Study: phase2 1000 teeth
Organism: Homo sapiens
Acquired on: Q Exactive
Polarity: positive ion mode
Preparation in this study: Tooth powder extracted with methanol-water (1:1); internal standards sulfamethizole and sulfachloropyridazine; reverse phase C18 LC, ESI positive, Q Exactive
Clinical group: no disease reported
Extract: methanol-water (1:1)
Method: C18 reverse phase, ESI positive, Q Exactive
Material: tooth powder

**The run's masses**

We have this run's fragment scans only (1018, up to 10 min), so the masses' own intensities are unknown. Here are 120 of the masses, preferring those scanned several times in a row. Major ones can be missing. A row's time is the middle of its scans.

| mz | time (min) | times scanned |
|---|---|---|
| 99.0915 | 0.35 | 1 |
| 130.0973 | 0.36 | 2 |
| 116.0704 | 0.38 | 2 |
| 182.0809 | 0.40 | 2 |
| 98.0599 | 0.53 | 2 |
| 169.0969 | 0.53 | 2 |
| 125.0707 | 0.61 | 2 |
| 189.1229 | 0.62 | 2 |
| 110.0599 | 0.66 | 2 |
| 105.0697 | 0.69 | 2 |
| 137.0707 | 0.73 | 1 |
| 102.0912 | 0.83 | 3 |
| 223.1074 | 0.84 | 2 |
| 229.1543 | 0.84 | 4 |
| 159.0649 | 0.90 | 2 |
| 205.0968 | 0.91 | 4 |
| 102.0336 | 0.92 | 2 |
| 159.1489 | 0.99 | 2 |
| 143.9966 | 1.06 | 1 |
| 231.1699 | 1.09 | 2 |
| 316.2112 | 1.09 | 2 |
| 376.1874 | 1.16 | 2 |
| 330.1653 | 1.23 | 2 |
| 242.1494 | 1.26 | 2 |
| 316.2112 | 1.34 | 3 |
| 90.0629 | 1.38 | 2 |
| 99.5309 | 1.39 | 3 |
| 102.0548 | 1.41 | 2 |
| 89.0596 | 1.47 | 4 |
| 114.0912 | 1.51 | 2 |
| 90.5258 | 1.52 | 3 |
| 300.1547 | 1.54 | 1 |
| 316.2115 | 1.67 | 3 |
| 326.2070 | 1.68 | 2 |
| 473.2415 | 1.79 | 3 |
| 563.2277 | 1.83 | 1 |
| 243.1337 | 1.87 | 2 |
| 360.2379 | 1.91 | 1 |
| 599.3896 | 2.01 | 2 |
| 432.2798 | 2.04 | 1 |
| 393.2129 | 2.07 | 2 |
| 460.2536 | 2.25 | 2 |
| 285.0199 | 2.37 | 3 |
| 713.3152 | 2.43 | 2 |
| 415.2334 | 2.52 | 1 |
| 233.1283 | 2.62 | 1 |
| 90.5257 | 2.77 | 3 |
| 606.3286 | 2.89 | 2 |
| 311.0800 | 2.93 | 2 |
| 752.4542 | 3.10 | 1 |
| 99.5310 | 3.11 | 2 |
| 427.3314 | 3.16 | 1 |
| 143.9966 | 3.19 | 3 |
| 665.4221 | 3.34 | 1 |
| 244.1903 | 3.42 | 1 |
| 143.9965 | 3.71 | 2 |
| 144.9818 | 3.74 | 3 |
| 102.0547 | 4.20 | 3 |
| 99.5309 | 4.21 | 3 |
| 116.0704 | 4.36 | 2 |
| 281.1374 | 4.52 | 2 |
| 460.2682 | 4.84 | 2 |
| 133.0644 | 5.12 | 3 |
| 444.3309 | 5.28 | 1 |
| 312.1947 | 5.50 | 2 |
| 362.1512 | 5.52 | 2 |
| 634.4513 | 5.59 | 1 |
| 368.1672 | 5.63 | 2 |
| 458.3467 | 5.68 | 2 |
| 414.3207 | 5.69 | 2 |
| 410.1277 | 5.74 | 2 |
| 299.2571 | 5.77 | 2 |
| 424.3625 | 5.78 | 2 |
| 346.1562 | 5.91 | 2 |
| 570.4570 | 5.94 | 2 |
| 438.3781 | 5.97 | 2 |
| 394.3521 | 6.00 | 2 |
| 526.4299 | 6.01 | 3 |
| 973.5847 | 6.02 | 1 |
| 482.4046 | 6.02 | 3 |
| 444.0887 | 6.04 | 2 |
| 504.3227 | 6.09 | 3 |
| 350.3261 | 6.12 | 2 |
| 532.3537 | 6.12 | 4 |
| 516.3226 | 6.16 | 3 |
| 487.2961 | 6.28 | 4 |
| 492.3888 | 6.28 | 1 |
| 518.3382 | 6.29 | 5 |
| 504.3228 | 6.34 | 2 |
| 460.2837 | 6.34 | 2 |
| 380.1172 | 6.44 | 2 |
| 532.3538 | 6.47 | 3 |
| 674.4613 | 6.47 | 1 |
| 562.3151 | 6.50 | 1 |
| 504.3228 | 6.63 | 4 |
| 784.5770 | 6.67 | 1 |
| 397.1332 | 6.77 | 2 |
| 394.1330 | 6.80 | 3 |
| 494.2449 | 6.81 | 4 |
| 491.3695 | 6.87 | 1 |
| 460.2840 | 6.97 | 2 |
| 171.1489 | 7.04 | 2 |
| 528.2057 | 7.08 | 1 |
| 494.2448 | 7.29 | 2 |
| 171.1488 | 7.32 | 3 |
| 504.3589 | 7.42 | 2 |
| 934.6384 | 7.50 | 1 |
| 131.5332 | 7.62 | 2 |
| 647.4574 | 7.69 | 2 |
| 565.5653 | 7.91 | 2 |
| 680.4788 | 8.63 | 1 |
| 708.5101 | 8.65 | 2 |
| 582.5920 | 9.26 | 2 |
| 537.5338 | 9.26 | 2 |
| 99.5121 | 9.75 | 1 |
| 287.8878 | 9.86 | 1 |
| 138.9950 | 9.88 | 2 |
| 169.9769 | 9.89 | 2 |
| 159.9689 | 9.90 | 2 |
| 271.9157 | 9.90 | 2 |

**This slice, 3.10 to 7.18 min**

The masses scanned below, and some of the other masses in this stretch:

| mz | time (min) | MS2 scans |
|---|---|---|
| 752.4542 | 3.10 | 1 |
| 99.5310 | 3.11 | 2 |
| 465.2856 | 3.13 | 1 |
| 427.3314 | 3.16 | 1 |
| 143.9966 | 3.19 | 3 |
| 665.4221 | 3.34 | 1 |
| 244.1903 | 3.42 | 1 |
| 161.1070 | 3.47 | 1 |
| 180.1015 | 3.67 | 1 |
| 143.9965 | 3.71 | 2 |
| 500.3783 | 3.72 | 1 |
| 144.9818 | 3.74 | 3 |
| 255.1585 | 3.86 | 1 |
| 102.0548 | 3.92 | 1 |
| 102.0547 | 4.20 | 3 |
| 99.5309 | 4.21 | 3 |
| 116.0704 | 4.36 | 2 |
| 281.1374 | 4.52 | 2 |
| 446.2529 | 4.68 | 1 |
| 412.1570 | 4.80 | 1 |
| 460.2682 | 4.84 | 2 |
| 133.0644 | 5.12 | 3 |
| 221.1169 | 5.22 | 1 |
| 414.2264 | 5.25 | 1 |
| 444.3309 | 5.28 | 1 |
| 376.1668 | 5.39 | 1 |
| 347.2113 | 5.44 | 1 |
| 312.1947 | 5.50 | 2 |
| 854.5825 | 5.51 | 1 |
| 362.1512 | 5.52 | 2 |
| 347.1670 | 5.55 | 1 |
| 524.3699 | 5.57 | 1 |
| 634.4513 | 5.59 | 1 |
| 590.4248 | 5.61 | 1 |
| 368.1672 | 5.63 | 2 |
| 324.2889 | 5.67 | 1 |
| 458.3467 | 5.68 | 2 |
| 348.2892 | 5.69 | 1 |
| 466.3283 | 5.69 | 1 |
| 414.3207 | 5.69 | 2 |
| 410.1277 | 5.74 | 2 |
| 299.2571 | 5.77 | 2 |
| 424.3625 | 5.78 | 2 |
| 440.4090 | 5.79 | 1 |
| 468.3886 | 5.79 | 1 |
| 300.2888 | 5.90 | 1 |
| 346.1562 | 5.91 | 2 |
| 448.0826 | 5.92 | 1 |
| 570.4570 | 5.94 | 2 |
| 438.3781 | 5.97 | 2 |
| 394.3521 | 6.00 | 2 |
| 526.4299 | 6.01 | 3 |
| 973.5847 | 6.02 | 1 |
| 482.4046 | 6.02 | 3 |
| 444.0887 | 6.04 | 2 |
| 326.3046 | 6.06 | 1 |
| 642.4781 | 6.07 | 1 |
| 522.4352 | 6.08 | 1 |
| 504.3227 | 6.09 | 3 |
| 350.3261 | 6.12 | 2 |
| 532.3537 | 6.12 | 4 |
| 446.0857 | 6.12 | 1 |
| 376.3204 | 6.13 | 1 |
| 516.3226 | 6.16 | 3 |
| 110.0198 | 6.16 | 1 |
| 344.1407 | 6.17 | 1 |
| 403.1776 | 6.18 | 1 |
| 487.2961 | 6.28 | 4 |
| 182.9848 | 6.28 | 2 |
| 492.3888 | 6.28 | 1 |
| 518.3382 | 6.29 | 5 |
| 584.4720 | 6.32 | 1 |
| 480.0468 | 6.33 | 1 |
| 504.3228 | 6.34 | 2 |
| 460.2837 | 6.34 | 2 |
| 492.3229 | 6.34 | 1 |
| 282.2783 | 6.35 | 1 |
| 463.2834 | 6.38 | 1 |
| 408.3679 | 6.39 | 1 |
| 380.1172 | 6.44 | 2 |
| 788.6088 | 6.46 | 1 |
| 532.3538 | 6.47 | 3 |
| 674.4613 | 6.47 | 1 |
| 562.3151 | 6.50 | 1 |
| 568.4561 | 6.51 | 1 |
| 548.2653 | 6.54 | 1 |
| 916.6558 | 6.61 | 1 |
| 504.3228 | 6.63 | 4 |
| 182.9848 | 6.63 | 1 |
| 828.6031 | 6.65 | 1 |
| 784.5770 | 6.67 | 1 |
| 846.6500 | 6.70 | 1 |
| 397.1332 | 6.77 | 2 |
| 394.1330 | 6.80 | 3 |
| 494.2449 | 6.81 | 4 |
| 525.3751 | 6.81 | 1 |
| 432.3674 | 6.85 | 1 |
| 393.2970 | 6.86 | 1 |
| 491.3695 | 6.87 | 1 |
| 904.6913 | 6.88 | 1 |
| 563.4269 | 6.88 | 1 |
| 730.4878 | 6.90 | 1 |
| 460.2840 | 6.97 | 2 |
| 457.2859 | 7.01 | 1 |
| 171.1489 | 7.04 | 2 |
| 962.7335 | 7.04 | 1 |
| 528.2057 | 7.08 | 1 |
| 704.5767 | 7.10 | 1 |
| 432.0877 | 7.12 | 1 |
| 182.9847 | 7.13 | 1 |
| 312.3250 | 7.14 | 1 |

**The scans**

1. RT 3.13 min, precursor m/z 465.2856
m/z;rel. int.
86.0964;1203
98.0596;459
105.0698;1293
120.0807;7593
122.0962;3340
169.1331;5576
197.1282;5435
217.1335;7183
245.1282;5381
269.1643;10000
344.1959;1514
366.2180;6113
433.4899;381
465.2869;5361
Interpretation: Best ion formula, uncertain: C27H37N4O3+. Estimated probability 0.57.
Assigned peaks:
- 465.2869 C27H37N4O3+ precursor
- 366.2180 C22H28N3O2+ (C5H9NO lost)
- 344.1959 C19H26N3O3+ (C8H11N lost)
- 269.1643 C17H21N2O+ (C10H16N2O2 lost)
- 245.1282 C14H17N2O2+
- 217.1335 C13H17N2O+
- 197.1282 C10H17N2O2+
- 169.1331 C9H17N2O+
- 122.0962 C8H12N+
- 120.0807 C8H10N+
- 105.0698 C8H9+
- 98.0596 C5H8NO+
- 86.0964 C5H12N+

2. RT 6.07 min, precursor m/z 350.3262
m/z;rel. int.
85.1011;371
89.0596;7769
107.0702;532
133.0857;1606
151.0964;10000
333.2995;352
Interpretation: Tentatively 2-[2-(2-tridecoxyethoxy)ethoxy]ethanol, CCCCCCCCCCCCCOCCOCCOCCO or a related isomer (C19H40O4, [M+NH4]+). Estimated probability 0.50.
Assigned peaks:
- 151.0964 C6H15O4+ (C13H29N lost)
- 107.0702 C4H11O3+

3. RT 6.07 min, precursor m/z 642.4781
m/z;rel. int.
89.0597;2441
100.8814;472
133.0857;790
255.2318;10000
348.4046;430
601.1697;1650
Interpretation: Tentatively CCCCCCCCCCCCCC(=O)OCCOCCOCCOCCOCCOCCOCCOCCOCCO or a related isomer (C32H64O11, [M+NH4]+). Estimated probability 0.70. Class: Fatty Acyls.
Assigned peaks:
- 255.2318 C16H31O2+
- 133.0857 C6H13O3+
- 89.0597 C4H9O2+

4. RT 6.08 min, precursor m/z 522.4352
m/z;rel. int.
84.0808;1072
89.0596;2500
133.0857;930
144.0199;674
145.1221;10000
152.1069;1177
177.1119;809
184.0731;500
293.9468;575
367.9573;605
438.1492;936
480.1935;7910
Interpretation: Ion C28H60NO7+, likely [M+NH4]+ of C28H56O7; structure open. A better scan would help confirm this. Estimated probability 0.92.
Assigned peaks:
- 152.1069 C9H14NO+
- 145.1221 C8H17O2+

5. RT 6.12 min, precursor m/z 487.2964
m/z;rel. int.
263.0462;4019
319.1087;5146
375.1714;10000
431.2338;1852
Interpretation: Tentatively CC(C)(C)c1cc2c(c(C(C)(C)C)c1)OP(=O)(O)Oc1c(cc(C(C)(C)C)cc1C(C)(C)C)C2 (C29H43O4P, [M+H]+). Estimated probability 0.54. Class: Organic phosphoric acids and derivatives.
Ranked candidates for C29H43O4P [M+H]+:
- CC(C)(C)c1cc2c(c(C(C)(C)C)c1)OP(=O)(O)Oc1c(cc(C(C)(C)C)cc1C(C)(C)C)C2 (0.54)
- CC(C)(C)c1ccc2c(C(C)(C)C)c1Cc1c(C(C)(C)C)ccc(c1C(C)(C)C)OP(=O)(O)O2 (0.04)
- COP1(=O)Oc2c(cc(C(C)(C)C)cc2C(C)(C)C)-c2cc(C(C)(C)C)cc(C(C)(C)C)c2O1 (0.04)
- CC(C)(C)c1cc2c(c(C(C)(C)C)c1)Cc1c(cc(C(C)(C)C)cc1C(C)(C)C)OP(=O)(O)O2 (0.04)
- not listed (0.34)
Assigned peaks:
- 431.2338 C25H36O4P+ (C4H8 lost)
- 375.1714 C21H28O4P+ (C8H16 lost)
- 319.1087 C17H20O4P+ (C12H24 lost)
- 263.0462 C13H12O4P+

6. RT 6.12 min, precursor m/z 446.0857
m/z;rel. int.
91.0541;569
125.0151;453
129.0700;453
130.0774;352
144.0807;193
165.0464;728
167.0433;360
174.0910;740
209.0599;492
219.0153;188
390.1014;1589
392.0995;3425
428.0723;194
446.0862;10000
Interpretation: Fragments with one fitting formula: 144.0807 C10H10N+, 129.0700 C10H9+, 91.0541 C7H7+. Formula: undetermined. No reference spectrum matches.

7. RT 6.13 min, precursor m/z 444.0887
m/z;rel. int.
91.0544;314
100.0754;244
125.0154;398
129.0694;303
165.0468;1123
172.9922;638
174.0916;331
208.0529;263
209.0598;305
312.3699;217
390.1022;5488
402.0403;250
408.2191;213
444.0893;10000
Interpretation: Best ion formula, uncertain: C21H25Cl3NO3+. Estimated probability 0.63.
Assigned peaks:
- 444.0893 C21H25Cl3NO3+ precursor
- 390.1022 C21H22Cl2NO2+
- 209.0598 C14H9O2+
- 208.0529 C11H11ClNO+
- 174.0916 C11H12NO+
- 172.9922 C8H7Cl2+
- 165.0468 C10H10Cl+
- 129.0694 C10H9+
- 125.0154 C7H6Cl+
- 100.0754 C5H10NO+
- 91.0544 C7H7+

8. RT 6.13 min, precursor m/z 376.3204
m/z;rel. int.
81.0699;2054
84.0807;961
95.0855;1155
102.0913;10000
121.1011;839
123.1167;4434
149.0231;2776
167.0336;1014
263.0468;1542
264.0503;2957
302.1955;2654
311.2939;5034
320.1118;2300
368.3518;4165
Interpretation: Fragments with one fitting formula: 123.1167 C9H15+, 121.1011 C9H13+, 102.0913 C5H12NO+, 95.0855 C7H11+, 84.0807 C5H10N+, 81.0699 C6H9+. Candidate ion formulas, none certain: C24H42NO2+ 0.21. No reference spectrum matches.

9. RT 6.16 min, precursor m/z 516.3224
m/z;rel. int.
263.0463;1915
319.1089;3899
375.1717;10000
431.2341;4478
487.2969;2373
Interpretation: Candidate ion formulas, none certain: C30H47NO4P+ 0.36. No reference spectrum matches.

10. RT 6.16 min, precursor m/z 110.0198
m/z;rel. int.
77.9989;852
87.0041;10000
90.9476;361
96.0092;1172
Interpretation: Likely inorganic or metal-containing ion. Estimated probability 0.92.

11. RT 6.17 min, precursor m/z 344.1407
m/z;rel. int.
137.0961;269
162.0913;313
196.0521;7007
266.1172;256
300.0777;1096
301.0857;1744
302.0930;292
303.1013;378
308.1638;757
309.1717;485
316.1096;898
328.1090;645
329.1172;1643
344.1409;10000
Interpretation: Best ion formula, uncertain: C20H23ClNO2+. Another ion of the same compound would help confirm this. Estimated probability 0.73.
Assigned peaks:
- 344.1409 C20H23ClNO2+ precursor
- 329.1172 C19H20ClNO2+•
- 328.1090 C19H19ClNO2+ (CH4 lost)
- 316.1096 C18H19ClNO2+ (C2H4 lost)
- 308.1638 C20H22NO2+ (HCl lost)
- 302.0930 C17H17ClNO2+ (C3H6 lost)
- 301.0857 C17H16ClNO2+•
- 300.0777 C17H15ClNO2+ (C3H8 lost)
- 196.0521 C10H11ClNO+ (C10H12O lost)
- 162.0913 C10H12NO+ (C10H11ClO lost)

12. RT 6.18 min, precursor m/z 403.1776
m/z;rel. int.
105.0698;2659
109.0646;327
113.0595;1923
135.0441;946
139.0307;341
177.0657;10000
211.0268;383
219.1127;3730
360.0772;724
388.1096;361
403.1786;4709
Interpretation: Fragments with one fitting formula: 113.0595 C6H9O2+, 105.0698 C8H9+. Candidate ion formulas, none certain: C22H28ClN2O3+ 0.28. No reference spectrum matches.

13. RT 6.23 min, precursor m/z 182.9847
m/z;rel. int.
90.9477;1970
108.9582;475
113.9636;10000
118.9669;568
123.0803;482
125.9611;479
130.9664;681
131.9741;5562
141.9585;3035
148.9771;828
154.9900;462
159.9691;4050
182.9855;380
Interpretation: Likely inorganic or metal-containing ion. Estimated probability 0.80.

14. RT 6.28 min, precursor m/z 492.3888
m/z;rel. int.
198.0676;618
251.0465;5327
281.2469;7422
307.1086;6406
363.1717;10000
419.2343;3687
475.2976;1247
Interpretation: Best ion formula, uncertain: C26H54NO7+. Much of the strong signal is not assigned to this ion.

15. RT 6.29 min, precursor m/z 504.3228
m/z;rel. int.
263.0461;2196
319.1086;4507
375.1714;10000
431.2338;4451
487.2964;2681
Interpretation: Comes out with scan 5, and together they fit one molecule, C29H43O4P, as [M+H]+ there and [M+NH4]+ here. Tentatively CC(C)(C)c1cc2c(c(C(C)(C)C)c1)OP(=O)(O)Oc1c(cc(C(C)(C)C)cc1C(C)(C)C)C2 (C29H43O4P, [M+NH4]+). Estimated probability 0.63.
Ranked candidates for C29H43O4P [M+NH4]+:
- CC(C)(C)c1cc2c(c(C(C)(C)C)c1)OP(=O)(O)Oc1c(cc(C(C)(C)C)cc1C(C)(C)C)C2 (0.63)
- not listed (0.37)
Assigned peaks:
- 487.2964 C29H44O4P+ (NH3 lost)
- 431.2338 C25H36O4P+ (C4H11N lost)
- 375.1714 C21H28O4P+ (C8H19N lost)
- 319.1086 C17H20O4P+ (C12H27N lost)
- 263.0461 C13H12O4P+

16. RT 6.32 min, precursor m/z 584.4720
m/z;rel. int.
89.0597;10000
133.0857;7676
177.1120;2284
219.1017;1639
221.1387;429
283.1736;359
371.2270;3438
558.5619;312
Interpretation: Tentatively CCCCCCCCCCCCCCOCCOCCOCCOCCOCCOCCOCCOCCO or a related isomer (C30H62O9, [M+NH4]+). Estimated probability 0.59.
Assigned peaks:
- 371.2270 C16H35O9+
- 221.1387 C10H21O5+
- 219.1017 C13H15O3+
- 177.1120 C8H17O4+
- 133.0857 C6H13O3+
- 89.0597 C4H9O2+

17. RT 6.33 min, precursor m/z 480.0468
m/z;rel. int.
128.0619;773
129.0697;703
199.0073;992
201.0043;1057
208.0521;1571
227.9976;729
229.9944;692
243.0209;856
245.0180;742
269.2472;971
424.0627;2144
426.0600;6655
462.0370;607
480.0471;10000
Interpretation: Likely metal adduct ion. Estimated probability 0.51.

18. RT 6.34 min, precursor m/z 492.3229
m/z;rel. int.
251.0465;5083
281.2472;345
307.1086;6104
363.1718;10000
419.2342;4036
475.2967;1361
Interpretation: Tentatively bis(2,4-ditert-butylphenyl) hydrogen phosphate, CC(C)(C)c1ccc(OP(=O)(O)Oc2ccc(C(C)(C)C)cc2C(C)(C)C)c(C(C)(C)C)c1 (C28H43O4P, [M+NH4]+). Estimated probability 0.64. Class: Organic phosphoric acids and derivatives.
Ranked candidates for C28H43O4P [M+NH4]+:
- bis(2,4-ditert-butylphenyl) hydrogen phosphate, CC(C)(C)c1ccc(OP(=O)(O)Oc2ccc(C(C)(C)C)cc2C(C)(C)C)c(C(C)(C)C)c1 (0.64)
- bis(2,6-ditert-butylphenyl) hydrogen phosphate, CC(C)(C)c1cccc(C(C)(C)C)c1OP(=O)(O)Oc1c(C(C)(C)C)cccc1C(C)(C)C (0.04)
- bis(3,5-ditert-butylphenyl) hydrogen phosphate, CC(C)(C)c1cc(OP(=O)(O)Oc2cc(C(C)(C)C)cc(C(C)(C)C)c2)cc(C(C)(C)C)c1 (0.03)
- not listed (0.29)
Assigned peaks:
- 475.2967 C28H44O4P+ (NH3 lost)
- 419.2342 C24H36O4P+ (C4H11N lost)
- 363.1718 C20H28O4P+ (C8H19N lost)
- 307.1086 C16H20O4P+ (C12H27N lost)
- 251.0465 C12H12O4P+

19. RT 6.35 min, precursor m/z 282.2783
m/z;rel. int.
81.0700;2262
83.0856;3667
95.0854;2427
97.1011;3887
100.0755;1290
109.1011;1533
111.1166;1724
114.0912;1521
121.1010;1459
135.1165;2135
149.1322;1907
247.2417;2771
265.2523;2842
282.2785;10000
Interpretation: A weak lead: FA 18:1 amide, C18H35NO, [M+H]+. Estimated probability 0.52.
Assigned peaks:
- 282.2785 C18H36NO+ precursor
- 265.2523 C18H33O+ (NH3 lost)
- 247.2417 C18H31+ (H2O + NH3 lost)
- 149.1322 C11H17+
- 135.1165 C10H15+
- 121.1010 C9H13+
- 114.0912 C6H12NO+ (C12H24 lost)
- 111.1166 C8H15+ (C10H21NO lost)
- 109.1011 C8H13+ (C10H23NO lost)
- 100.0755 C5H10NO+ (C13H26 lost)
- 97.1011 C7H13+ (C11H23NO lost)
- 95.0854 C7H11+ (C11H25NO lost)
- 83.0856 C6H11+ (C12H25NO lost)
- 81.0700 C6H9+

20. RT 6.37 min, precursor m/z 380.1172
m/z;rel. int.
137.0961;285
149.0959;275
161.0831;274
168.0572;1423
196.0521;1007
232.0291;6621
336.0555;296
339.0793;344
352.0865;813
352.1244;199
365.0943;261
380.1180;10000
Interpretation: Losses from the precursor: C2H4 to 352.0865. Candidate ion formulas, none certain: C20H24Cl2NO2+ 0.52; C14H22NO11+ 0.39. The first would be C20H23Cl2NO2 as [M+H]+. Under C20H24Cl2NO2+: assigned product ions: 352.0865 C18H20Cl2NO2+, 336.0555 C17H16Cl2NO2+, 232.0291 C10H12Cl2NO+, 196.0521 C10H11ClNO+, 168.0572 C9H11ClN+, 149.0959 C10H13O+, 137.0961 C9H13O+. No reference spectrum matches.

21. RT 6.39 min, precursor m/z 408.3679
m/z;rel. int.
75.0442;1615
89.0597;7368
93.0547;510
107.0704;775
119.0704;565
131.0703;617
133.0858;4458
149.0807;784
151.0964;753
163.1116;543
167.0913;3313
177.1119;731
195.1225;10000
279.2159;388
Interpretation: Tentatively 2-[2-[2-(2-tetradecoxyethoxy)ethoxy]ethoxy]ethanol, CCCCCCCCCCCCCCOCCOCCOCCOCCO or a related isomer (C22H46O5, [M+NH4]+). Estimated probability 0.59. Class: Organooxygen compounds. A better scan would help confirm this.
Assigned peaks:
- 195.1225 C8H19O5+
- 167.0913 C6H15O5+
- 163.1116 C11H15O+
- 151.0964 C6H15O4+
- 149.0807 C6H13O4+
- 131.0703 C6H11O3+
- 119.0704 C5H11O3+
- 107.0704 C4H11O3+
- 93.0547 C3H9O3+
- 75.0442 C3H7O2+

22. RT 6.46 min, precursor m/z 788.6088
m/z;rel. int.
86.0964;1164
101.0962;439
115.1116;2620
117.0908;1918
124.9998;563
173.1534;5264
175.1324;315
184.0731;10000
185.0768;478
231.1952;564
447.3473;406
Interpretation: Fragments with one fitting formula: 173.1534 C10H21O2+, 117.0908 C6H13O2+, 115.1116 C7H15O+, 86.0964 C5H12N+. Formula: undetermined. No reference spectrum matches.

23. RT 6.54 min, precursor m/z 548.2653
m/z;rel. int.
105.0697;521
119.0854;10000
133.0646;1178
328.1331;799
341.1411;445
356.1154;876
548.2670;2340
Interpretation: Fragments with one fitting formula: 119.0854 C9H11+, 105.0697 C8H9+. Formula: undetermined. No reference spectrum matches.

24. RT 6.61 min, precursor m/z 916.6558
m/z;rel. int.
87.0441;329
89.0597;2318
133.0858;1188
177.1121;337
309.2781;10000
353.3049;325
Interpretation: [M+NH4]+ of C46H90O16; probably CCCCCCCCC=CCCCCCCCC(=O)OCCOCCOCCOCCOCCOCCOCCOCCOCCOCCOCCOCCOCCOCCO or a near isomer. Estimated probability 0.75.
Assigned peaks:
- 309.2781 C20H37O2+
- 133.0858 C6H13O3+
- 89.0597 C4H9O2+

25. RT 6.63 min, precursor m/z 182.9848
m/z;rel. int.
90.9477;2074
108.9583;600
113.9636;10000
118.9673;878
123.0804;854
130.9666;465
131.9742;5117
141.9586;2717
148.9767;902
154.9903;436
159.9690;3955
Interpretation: Likely inorganic or metal-containing ion. Estimated probability 0.80.

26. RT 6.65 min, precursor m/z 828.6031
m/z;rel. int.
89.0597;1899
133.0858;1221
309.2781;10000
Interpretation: Tentatively CCCCCCCCC=CCCCCCCCC(=O)OCCOCCOCCOCCOCCOCCOCCOCCOCCOCCOCCOCCO or a related isomer (C42H82O14, [M+NH4]+). Estimated probability 0.68.
Assigned peaks:
- 309.2781 C20H37O2+
- 133.0858 C6H13O3+
- 89.0597 C4H9O2+

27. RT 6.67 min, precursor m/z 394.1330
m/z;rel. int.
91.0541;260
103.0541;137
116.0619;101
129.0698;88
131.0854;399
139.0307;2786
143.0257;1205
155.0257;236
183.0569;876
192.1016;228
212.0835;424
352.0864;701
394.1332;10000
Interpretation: Losses from the precursor: C3H6 to 352.0864. Candidate ion formulas, none certain: C21H26Cl2NO2+ 0.53. The first would be C21H25Cl2NO2 as [M+H]+. Under C21H26Cl2NO2+: assigned product ions: 352.0864 C18H20Cl2NO2+, 212.0835 C11H15ClNO+, 192.1016 C11H14NO2+, 183.0569 C10H12ClO+, 155.0257 C8H8ClO+, 143.0257 C7H8ClO+, 139.0307 C8H8Cl+, 131.0854 C10H11+, 103.0541 C8H7+, 91.0541 C7H7+. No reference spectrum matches.

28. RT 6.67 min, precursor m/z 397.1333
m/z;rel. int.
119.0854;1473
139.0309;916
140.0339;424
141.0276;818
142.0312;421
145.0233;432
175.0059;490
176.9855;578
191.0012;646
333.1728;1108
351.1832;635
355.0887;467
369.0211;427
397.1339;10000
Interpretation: Fragments with one fitting formula: 119.0854 C9H11+. Formula: undetermined. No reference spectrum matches.

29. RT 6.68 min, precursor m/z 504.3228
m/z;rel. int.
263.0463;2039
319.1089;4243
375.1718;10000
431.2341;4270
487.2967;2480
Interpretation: Tentatively CC(C)(C)c1cc2c(c(C(C)(C)C)c1)OP(=O)(O)Oc1c(cc(C(C)(C)C)cc1C(C)(C)C)C2 (C29H43O4P, [M+NH4]+). Estimated probability 0.63.
Ranked candidates for C29H43O4P [M+NH4]+:
- CC(C)(C)c1cc2c(c(C(C)(C)C)c1)OP(=O)(O)Oc1c(cc(C(C)(C)C)cc1C(C)(C)C)C2 (0.63)
- not listed (0.37)
Assigned peaks:
- 487.2967 C29H44O4P+ (NH3 lost)
- 431.2341 C25H36O4P+ (C4H11N lost)
- 375.1718 C21H28O4P+ (C8H19N lost)
- 319.1089 C17H20O4P+ (C12H27N lost)
- 263.0463 C13H12O4P+

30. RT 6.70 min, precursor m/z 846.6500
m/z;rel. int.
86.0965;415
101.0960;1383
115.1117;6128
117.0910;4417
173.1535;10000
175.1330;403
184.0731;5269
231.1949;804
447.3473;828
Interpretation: Fragments with one fitting formula: 173.1535 C10H21O2+, 117.0910 C6H13O2+, 115.1117 C7H15O+, 101.0960 C6H13O+. Formula: undetermined. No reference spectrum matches.

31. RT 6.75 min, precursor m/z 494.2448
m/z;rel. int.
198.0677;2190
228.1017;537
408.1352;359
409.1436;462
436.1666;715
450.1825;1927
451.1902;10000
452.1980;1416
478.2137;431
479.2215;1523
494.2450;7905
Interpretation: Losses from the precursor: C3H6 to 452.1980. Candidate ion formulas, none certain: C30H37ClNO3+ 0.13. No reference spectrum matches.

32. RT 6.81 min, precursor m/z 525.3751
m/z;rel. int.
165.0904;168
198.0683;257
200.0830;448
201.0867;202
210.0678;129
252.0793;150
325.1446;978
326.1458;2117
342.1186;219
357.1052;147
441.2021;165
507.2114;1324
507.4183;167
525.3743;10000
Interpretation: Best ion formula, uncertain: C28H54NaO7+. Another ion of the same compound would help confirm this.

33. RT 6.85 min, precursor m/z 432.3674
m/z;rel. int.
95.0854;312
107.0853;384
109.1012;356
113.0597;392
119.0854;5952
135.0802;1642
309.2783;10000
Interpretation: Ion C24H50NO5+, likely [M+NH4]+ of C24H46O5; structure open. Much of the strong signal is not assigned to this ion.

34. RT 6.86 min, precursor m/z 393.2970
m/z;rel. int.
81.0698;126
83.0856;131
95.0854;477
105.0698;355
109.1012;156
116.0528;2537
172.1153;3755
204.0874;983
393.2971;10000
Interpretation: Best ion formula, uncertain: C22H42NaO4+. A better scan would help confirm this.

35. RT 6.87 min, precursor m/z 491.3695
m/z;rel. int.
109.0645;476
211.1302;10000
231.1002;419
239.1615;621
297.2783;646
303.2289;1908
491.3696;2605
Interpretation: Best ion formula, uncertain: C28H52NaO5+. A better scan would help confirm this. Estimated probability 0.66.
Assigned peaks:
- 491.3696 C28H52NaO5+ precursor
- 303.2289 C18H32NaO2+ (C10H20O3 lost)
- 297.2783 C19H37O2+ (C9H15NaO3 lost)
- 239.1615 C12H24NaO3+
- 211.1302 C10H20NaO3+
- 109.0645 C7H9O+

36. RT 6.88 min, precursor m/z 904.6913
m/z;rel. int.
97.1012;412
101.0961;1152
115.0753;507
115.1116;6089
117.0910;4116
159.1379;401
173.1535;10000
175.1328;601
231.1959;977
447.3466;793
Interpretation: Best ion formula, uncertain: C46H98NO15+. Estimated probability 0.66. Class: Organooxygen compounds.
Ranked candidates for C46H94O15 [M+NH4]+:
- CCCCOCC(C)OCC(C)OCC(C)OCC(C)OCC(C)OCC(C)OCC(C)OCC(C)OCC(C)OCC(C)OCC(C)OCC(C)OCC(C)OCC(C)O (0.43)
- CCCCOC(C)COC(C)COC(C)COC(C)COC(C)COC(C)COC(C)COC(C)COC(C)COC(C)COC(C)COC(C)COC(C)COC(C)CO (0.09)
- not listed (0.48)
Assigned peaks:
- 447.3466 C28H47O4+
- 231.1959 C13H27O3+
- 175.1328 C9H19O3+
- 173.1535 C10H21O2+
- 159.1379 C9H19O2+
- 117.0910 C6H13O2+
- 115.1116 C7H15O+
- 115.0753 C6H11O2+
- 101.0961 C6H13O+
- 97.1012 C7H13+

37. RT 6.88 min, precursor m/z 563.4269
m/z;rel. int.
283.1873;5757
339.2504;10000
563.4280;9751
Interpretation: Best ion formula, uncertain: C32H60NaO6+. Estimated probability 0.67.
Assigned peaks:
- 563.4280 C32H60NaO6+ precursor
- 339.2504 C18H36NaO4+
- 283.1873 C14H28NaO4+

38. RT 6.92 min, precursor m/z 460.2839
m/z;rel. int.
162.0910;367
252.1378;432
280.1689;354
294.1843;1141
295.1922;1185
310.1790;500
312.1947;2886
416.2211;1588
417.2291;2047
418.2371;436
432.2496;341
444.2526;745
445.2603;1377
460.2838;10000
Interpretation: Best ion formula, uncertain: C30H38NO3+. A better scan would help confirm this. Estimated probability 0.73.
Assigned peaks:
- 460.2838 C30H38NO3+ precursor
- 445.2603 C29H35NO3+•
- 444.2526 C29H34NO3+ (CH4 lost)
- 418.2371 C27H32NO3+ (C3H6 lost)
- 417.2291 C27H31NO3+•
- 416.2211 C27H30NO3+ (C3H8 lost)
- 312.1947 C20H26NO2+ (C10H12O lost)
- 310.1790 C20H24NO2+ (C10H14O lost)
- 295.1922 C20H25NO+•
- 294.1843 C20H24NO+ (C10H14O2 lost)
- 280.1689 C19H22NO+ (C11H16O2 lost)
- 252.1378 C17H18NO+
- 162.0910 C10H12NO+

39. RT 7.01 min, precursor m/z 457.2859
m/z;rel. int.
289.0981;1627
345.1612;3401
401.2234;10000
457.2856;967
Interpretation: Ion C28H42O3P+, likely [M+H]+ of C28H41O3P; structure open. Estimated probability 0.71.
Ranked candidates for C28H41O3P [M+H]+:
- CC(C)(C)c1cc(C(C)(C)C)c2op(O)oc3c(C(C)(C)C)cc(C(C)(C)C)cc3c2c1 (0.27)
- not listed (0.73)
Assigned peaks:
- 457.2856 C28H42O3P+ precursor
- 401.2234 C24H34O3P+ (C4H8 lost)
- 345.1612 C20H26O3P+ (C8H16 lost)
- 289.0981 C16H18O3P+ (C12H24 lost)

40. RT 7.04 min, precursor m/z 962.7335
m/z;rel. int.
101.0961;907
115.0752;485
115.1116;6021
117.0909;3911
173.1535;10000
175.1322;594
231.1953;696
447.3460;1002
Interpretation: Best ion formula, uncertain: C49H104NO16+. Estimated probability 0.50.
Ranked candidates for C49H100O16 [M+NH4]+:
- CCCCOCC(C)OCC(C)OCC(C)OCC(C)OCC(C)OCC(C)OCC(C)OCC(C)OCC(C)OCC(C)OCC(C)OCC(C)OCC(C)OCC(C)OCC(C)O (in silico) (0.13)
- not listed (0.87)
Assigned peaks:
- 447.3460 C28H47O4+
- 231.1953 C13H27O3+
- 175.1322 C9H19O3+
- 173.1535 C10H21O2+
- 117.0909 C6H13O2+
- 115.1116 C7H15O+
- 115.0752 C6H11O2+
- 101.0961 C6H13O+

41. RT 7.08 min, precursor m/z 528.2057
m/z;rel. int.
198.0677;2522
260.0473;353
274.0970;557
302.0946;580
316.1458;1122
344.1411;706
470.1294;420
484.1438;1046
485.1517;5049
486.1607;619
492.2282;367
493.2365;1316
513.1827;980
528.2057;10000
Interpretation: Losses from the precursor: C3H6 to 486.1607. Formula: undetermined. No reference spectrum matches.

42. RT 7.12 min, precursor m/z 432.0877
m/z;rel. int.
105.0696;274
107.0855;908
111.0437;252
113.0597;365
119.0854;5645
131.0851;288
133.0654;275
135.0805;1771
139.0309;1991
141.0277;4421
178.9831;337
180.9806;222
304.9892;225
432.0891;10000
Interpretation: Fragments with one fitting formula: 135.0805 C9H11O+, 131.0851 C10H11+, 119.0854 C9H11+, 113.0597 C6H9O2+, 107.0855 C8H11+. Formula: undetermined. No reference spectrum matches.

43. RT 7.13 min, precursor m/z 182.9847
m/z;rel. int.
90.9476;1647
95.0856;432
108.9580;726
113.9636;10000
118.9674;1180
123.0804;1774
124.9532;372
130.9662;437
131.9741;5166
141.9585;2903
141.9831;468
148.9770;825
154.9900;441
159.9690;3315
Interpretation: Likely inorganic or metal-containing ion. Estimated probability 0.80.

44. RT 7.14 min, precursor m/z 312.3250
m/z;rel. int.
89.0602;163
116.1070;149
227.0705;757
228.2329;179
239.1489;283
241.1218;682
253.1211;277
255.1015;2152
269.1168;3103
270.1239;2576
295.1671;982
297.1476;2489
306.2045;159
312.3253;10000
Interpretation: Best ion formula, uncertain: C20H42NO+. A better scan would help confirm this.

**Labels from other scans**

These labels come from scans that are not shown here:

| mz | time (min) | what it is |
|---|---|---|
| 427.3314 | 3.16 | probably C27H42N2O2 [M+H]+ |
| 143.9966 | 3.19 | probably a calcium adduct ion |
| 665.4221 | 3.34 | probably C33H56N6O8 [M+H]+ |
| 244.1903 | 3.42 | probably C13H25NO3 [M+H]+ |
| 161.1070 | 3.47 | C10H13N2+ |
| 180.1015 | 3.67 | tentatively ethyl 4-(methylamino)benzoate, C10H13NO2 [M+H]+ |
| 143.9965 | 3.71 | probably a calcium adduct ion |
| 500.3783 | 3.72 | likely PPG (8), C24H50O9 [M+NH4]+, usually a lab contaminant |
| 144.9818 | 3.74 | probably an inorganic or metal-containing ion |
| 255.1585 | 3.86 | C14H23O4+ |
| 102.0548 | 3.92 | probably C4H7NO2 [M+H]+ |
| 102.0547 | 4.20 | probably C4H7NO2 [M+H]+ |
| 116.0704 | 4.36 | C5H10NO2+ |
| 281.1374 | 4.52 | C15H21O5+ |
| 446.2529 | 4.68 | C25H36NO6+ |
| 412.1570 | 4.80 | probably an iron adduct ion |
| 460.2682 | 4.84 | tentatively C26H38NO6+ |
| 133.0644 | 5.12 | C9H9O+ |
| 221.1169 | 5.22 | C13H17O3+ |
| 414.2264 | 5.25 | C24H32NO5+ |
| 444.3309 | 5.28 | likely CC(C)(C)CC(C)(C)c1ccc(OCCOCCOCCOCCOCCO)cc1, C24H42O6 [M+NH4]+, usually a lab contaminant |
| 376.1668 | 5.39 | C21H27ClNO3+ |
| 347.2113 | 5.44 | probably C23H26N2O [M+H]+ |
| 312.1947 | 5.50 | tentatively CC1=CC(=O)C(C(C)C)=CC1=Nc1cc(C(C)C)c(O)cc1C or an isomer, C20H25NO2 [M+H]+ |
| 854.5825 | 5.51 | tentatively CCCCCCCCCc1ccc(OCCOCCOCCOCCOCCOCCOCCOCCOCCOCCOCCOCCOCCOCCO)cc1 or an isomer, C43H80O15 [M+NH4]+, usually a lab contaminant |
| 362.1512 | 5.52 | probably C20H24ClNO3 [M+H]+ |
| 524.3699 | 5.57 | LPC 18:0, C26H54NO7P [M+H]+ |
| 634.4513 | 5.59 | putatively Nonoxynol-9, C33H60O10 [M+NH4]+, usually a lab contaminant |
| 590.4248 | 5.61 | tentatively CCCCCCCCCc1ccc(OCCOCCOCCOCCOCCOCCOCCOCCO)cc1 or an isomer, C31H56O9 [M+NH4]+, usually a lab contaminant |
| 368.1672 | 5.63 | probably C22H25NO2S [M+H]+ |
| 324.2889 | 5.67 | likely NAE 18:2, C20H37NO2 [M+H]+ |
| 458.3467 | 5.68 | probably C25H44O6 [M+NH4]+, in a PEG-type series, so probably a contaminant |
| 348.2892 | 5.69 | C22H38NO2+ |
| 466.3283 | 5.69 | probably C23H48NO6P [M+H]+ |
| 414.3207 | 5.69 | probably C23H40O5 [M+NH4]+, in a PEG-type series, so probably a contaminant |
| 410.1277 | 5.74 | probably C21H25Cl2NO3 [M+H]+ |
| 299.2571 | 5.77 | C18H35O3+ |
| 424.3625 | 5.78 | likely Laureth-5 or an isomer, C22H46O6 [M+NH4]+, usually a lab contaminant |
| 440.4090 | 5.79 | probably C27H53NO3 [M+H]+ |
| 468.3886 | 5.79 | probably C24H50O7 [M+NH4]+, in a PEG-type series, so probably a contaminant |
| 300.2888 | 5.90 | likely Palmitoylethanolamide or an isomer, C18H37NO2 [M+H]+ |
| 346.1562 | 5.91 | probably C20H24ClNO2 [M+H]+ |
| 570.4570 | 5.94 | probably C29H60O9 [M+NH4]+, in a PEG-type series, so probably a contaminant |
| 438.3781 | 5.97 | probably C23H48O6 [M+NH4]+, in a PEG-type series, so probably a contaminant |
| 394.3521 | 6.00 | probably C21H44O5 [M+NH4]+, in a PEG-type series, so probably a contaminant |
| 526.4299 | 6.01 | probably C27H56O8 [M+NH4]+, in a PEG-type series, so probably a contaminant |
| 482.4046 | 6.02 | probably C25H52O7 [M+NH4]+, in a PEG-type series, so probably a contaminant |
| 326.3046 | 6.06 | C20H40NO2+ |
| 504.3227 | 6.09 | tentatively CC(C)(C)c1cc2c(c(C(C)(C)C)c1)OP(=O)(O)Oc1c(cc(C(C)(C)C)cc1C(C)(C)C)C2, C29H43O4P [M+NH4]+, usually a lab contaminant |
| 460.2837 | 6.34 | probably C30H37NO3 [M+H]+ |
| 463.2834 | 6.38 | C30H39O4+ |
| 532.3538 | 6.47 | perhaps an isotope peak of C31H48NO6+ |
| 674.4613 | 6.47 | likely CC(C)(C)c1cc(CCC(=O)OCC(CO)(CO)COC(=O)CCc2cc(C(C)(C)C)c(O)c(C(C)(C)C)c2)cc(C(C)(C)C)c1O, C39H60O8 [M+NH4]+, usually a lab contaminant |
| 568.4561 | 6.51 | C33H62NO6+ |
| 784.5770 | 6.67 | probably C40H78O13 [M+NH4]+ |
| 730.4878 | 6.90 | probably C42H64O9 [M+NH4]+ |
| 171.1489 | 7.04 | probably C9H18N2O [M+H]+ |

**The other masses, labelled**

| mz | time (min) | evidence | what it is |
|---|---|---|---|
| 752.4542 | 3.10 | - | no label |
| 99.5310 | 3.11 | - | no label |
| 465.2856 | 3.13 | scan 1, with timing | tentatively C27H37N4O3+, though it may just be [M+K]+ of the molecule that gives 427.3314 (C27H42N2O2) |
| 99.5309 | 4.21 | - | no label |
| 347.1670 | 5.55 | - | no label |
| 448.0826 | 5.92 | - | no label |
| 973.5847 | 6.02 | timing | probably [2M+H]+ of the molecule that gives 504.3227 (C29H43O4P), usually a lab contaminant |
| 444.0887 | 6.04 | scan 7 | tentatively C21H25Cl3NO3+ |
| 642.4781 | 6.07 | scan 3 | tentatively CCCCCCCCCCCCCC(=O)OCCOCCOCCOCCOCCOCCOCCOCCOCCO or an isomer, C32H64O11 [M+NH4]+, usually a lab contaminant |
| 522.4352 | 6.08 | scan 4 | probably C28H56O7 [M+NH4]+ |
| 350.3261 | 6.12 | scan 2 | tentatively 2-[2-(2-tridecoxyethoxy)ethoxy]ethanol or an isomer, C19H40O4 [M+NH4]+, usually a lab contaminant |
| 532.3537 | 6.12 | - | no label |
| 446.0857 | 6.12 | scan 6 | no label |
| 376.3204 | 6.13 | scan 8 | no label |
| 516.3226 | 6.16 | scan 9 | no label |
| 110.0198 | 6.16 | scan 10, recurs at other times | probably an inorganic or metal-containing ion (perhaps background, or a peak's tail) |
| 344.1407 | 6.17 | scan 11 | tentatively C20H23ClNO2+ |
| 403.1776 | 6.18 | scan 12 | no label |
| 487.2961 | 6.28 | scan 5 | tentatively CC(C)(C)c1cc2c(c(C(C)(C)C)c1)OP(=O)(O)Oc1c(cc(C(C)(C)C)cc1C(C)(C)C)C2, C29H43O4P [M+H]+, usually a lab contaminant |
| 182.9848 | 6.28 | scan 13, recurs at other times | probably an inorganic or metal-containing ion (perhaps background, or a peak's tail) |
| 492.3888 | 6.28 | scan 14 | tentatively C26H54NO7+ (the spectrum may be mixed) |
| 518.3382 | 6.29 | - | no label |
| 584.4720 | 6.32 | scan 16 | tentatively CCCCCCCCCCCCCCOCCOCCOCCOCCOCCOCCOCCOCCO or an isomer, C30H62O9 [M+NH4]+, usually a lab contaminant |
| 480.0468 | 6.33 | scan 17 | probably a metal adduct ion |
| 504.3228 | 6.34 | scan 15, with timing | probably [M+NH4]+ of the molecule that gives 487.2961 (C29H43O4P), usually a lab contaminant |
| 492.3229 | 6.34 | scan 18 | tentatively bis(2,4-ditert-butylphenyl) hydrogen phosphate, C28H43O4P [M+NH4]+, usually a lab contaminant |
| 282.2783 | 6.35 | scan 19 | tentatively FA 18:1 amide, C18H35NO [M+H]+, usually a lab contaminant |
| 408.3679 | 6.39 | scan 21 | tentatively 2-[2-[2-(2-tetradecoxyethoxy)ethoxy]ethoxy]ethanol or an isomer, C22H46O5 [M+NH4]+, usually a lab contaminant |
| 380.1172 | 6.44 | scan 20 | no label |
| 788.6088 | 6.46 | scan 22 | no label |
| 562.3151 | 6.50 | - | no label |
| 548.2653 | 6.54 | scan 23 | no label |
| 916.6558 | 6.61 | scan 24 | likely CCCCCCCCC=CCCCCCCCC(=O)OCCOCCOCCOCCOCCOCCOCCOCCOCCOCCOCCOCCOCCOCCO or an isomer, C46H90O16 [M+NH4]+, usually a lab contaminant |
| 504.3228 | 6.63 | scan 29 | tentatively CC(C)(C)c1cc2c(c(C(C)(C)C)c1)OP(=O)(O)Oc1c(cc(C(C)(C)C)cc1C(C)(C)C)C2, C29H43O4P [M+NH4]+, usually a lab contaminant |
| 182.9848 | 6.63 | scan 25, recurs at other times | probably an inorganic or metal-containing ion (perhaps background, or a peak's tail) |
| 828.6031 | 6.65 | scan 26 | tentatively CCCCCCCCC=CCCCCCCCC(=O)OCCOCCOCCOCCOCCOCCOCCOCCOCCOCCOCCOCCO or an isomer, C42H82O14 [M+NH4]+, usually a lab contaminant |
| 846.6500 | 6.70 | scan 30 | no label |
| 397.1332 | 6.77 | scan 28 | no label |
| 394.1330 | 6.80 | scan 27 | no label |
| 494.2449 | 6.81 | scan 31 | no label |
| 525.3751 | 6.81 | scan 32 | tentatively C28H54NaO7+ |
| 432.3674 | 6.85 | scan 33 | probably C24H46O5 [M+NH4]+ (the spectrum may be mixed) |
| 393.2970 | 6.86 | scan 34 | tentatively C22H42NaO4+ |
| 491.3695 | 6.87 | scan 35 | tentatively C28H52NaO5+ |
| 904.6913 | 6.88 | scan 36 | tentatively C46H98NO15+ |
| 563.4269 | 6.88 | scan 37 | tentatively C32H60NaO6+ |
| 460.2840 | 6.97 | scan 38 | tentatively C30H38NO3+ |
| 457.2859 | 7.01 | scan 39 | probably C28H41O3P [M+H]+ |
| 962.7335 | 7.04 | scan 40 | tentatively C49H104NO16+ |
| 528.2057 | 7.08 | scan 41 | no label |
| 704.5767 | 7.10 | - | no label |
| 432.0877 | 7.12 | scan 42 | no label |
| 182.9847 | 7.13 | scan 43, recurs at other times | probably an inorganic or metal-containing ion (perhaps background, or a peak's tail) |
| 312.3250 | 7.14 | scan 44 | tentatively C20H42NO+ |

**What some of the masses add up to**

- At 6.09 min, 2 masses probably come from one molecule, tentatively CC(C)(C)c1cc2c(c(C(C)(C)C)c1)OP(=O)(O)Oc1c(cc(C(C)(C)C)cc1C(C)(C)C)C2 (C29H43O4P), usually a lab contaminant: 504.3227 [M+NH4]+ and 973.5847 [2M+H]+.
- At 6.28 min, 2 masses probably come from one molecule, tentatively CC(C)(C)c1cc2c(c(C(C)(C)C)c1)OP(=O)(O)Oc1c(cc(C(C)(C)C)cc1C(C)(C)C)C2 (C29H43O4P), usually a lab contaminant: 487.2961 [M+H]+ and 504.3228 [M+NH4]+.